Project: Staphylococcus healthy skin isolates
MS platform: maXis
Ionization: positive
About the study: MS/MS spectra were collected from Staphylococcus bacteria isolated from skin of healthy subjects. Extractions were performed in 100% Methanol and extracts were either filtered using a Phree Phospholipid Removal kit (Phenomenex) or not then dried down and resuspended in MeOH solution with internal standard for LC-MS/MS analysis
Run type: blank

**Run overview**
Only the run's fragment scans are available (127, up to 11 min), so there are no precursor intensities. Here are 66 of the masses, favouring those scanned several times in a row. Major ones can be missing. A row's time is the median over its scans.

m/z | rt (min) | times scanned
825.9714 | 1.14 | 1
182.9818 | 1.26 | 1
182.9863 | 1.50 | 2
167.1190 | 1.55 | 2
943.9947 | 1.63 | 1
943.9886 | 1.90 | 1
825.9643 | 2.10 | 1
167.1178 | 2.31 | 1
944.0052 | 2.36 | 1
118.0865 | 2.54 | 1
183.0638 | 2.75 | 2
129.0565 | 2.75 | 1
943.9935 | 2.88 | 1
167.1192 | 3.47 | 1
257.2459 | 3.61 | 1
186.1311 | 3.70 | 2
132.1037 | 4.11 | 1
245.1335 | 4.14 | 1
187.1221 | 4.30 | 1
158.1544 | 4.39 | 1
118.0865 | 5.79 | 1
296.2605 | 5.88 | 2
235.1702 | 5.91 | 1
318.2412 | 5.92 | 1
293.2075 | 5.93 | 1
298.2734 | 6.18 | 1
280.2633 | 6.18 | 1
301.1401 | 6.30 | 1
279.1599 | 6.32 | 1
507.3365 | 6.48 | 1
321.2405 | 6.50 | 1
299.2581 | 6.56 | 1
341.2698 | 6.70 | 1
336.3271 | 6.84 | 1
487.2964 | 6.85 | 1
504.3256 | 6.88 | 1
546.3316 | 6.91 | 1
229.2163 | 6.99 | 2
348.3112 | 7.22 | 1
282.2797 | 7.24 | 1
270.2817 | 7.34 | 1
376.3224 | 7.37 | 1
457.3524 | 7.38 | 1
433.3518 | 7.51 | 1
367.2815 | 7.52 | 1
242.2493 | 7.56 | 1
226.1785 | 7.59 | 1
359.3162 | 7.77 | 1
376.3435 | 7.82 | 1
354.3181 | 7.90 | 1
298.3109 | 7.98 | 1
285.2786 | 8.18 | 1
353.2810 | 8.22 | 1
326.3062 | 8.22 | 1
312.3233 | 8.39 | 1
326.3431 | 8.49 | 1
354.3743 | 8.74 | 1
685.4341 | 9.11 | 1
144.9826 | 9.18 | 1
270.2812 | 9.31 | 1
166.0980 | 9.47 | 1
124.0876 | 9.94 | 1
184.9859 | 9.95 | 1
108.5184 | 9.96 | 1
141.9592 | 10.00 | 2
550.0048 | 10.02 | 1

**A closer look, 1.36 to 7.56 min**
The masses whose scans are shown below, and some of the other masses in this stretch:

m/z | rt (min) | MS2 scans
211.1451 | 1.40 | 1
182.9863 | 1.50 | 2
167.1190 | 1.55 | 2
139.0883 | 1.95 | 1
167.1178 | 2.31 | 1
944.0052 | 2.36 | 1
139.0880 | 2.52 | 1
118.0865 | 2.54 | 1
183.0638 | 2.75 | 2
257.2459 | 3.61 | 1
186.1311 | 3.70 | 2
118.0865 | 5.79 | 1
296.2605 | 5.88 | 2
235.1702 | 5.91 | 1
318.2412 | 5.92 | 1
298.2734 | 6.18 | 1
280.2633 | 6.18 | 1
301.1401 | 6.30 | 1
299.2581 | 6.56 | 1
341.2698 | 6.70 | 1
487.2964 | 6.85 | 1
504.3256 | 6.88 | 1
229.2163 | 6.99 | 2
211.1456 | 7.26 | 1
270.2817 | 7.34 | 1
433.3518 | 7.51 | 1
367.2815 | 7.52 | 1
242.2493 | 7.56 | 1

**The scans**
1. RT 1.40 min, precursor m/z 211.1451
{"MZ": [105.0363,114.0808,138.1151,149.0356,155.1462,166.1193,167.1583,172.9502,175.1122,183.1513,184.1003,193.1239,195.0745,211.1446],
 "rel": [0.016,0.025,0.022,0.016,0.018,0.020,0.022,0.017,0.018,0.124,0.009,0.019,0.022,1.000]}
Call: Precursor loses CO to 183.1513. Ion formula C11H19N2O2+; adduct and structure open. A better scan would help confirm this.

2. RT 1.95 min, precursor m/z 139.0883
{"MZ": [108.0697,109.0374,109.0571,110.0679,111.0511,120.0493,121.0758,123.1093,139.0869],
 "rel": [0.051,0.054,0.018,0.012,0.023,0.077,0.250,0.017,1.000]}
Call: Ion C7H11N2O+, likely [M+H]+ of C7H10N2O; structure open. Confidence 0.76.

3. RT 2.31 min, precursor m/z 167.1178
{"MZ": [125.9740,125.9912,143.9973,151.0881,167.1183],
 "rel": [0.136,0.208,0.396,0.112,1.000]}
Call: Best ion formula, uncertain: C9H15N2O+. A better scan would help confirm this.

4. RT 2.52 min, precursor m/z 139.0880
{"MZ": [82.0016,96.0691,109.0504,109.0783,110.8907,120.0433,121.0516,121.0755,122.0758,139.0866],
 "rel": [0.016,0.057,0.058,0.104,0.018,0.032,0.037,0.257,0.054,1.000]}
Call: Precursor loses CH2O to 109.0783. Ion C7H11N2O+, likely [M+H]+ of C7H10N2O; structure open. Confidence 0.89.

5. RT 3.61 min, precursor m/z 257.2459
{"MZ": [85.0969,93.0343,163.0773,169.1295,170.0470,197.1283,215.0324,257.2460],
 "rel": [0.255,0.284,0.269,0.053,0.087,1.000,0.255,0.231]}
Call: Best ion formula, uncertain: C16H33O2+. A better scan would help confirm this. Much of the strong signal is not assigned to this ion.

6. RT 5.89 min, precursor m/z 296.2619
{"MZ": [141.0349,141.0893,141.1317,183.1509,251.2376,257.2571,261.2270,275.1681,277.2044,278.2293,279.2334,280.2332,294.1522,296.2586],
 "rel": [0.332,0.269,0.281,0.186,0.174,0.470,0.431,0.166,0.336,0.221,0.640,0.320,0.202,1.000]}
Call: Precursor loses NH3 to 279.2334, H2O + NH3 to 261.2270. No formula scored well. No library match.

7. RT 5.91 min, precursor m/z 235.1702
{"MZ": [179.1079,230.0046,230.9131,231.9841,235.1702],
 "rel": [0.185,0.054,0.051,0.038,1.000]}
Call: Precursor loses C4H8 to 179.1079. [M+H]+ of C15H22O2, probably 3,5-Ditert-butyl-4-hydroxybenzaldehyde, CC(C)(C)c1cc(C=O)cc(C(C)(C)C)c1O. A better scan would help confirm this. Confidence 0.85.
Chance of each structure for C15H22O2 [M+H]+:
- 3,5-Ditert-butyl-4-hydroxybenzaldehyde, CC(C)(C)c1cc(C=O)cc(C(C)(C)C)c1O (0.85)
- 3,5-Di-tert-butylsalicylaldehyde, CC(C)(C)c1cc(C=O)c(O)c(C(C)(C)C)c1 (0.04)
- something else (0.11)

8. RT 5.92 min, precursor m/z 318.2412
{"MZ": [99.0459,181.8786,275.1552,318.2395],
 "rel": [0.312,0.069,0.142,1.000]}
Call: Best ion formula, uncertain: C18H33NNaO2+. This ion alone may not settle the call.

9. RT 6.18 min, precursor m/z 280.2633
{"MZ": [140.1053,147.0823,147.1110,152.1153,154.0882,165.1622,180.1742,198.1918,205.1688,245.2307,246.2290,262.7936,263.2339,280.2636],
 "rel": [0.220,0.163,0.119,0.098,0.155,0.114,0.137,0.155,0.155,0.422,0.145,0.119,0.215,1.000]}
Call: Best ion formula, uncertain: C18H34NO+.

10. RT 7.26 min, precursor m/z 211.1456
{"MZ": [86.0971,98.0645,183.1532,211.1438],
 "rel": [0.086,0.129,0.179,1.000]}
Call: Ion C11H19N2O2+, likely [M+H]+ of C11H18N2O2; structure open.

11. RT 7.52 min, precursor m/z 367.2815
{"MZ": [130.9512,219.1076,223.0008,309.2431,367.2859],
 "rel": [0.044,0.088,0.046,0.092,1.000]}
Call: Ion formula C20H40NaO4+; adduct and structure open. This ion alone may not settle the call.

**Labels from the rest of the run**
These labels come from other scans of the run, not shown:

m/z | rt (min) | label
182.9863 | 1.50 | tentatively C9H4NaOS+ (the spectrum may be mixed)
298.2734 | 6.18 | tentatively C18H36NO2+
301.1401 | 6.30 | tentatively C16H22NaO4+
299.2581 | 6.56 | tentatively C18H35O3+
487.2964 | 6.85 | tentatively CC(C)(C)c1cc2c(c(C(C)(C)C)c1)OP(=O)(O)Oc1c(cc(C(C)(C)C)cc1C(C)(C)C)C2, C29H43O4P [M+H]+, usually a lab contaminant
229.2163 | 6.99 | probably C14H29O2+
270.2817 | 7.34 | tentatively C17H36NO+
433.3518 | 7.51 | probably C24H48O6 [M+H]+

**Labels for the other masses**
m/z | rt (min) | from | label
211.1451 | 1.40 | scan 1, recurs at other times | probably C11H19N2O2+ (perhaps background, or a peak's tail)
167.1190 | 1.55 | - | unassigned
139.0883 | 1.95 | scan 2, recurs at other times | probably C7H10N2O [M+H]+ (perhaps background, or a peak's tail)
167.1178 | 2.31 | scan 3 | tentatively C9H15N2O+
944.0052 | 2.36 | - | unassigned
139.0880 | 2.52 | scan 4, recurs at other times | probably C7H10N2O [M+H]+ (perhaps background, or a peak's tail)
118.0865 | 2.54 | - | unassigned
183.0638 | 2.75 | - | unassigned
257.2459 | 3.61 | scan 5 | tentatively C16H33O2+ (the spectrum may be mixed)
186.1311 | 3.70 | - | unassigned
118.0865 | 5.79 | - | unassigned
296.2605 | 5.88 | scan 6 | unassigned
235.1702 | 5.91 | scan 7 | likely 3,5-Ditert-butyl-4-hydroxybenzaldehyde, C15H22O2 [M+H]+, usually a lab contaminant
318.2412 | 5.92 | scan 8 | tentatively C18H33NNaO2+
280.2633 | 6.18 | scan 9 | tentatively C18H34NO+
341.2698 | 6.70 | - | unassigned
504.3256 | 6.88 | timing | probably [M+NH4]+ of the molecule that gives 487.2964 (C29H43O4P), usually a lab contaminant
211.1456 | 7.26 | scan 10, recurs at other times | probably C11H18N2O2 [M+H]+ (perhaps background, or a peak's tail)
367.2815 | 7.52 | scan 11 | probably C20H40NaO4+
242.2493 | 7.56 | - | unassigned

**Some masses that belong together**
- At 6.85 min, 2 masses probably come from one molecule, tentatively CC(C)(C)c1cc2c(c(C(C)(C)C)c1)OP(=O)(O)Oc1c(cc(C(C)(C)C)cc1C(C)(C)C)C2 (C29H43O4P), usually a lab contaminant: 487.2964 [M+H]+ and 504.3256 [M+NH4]+.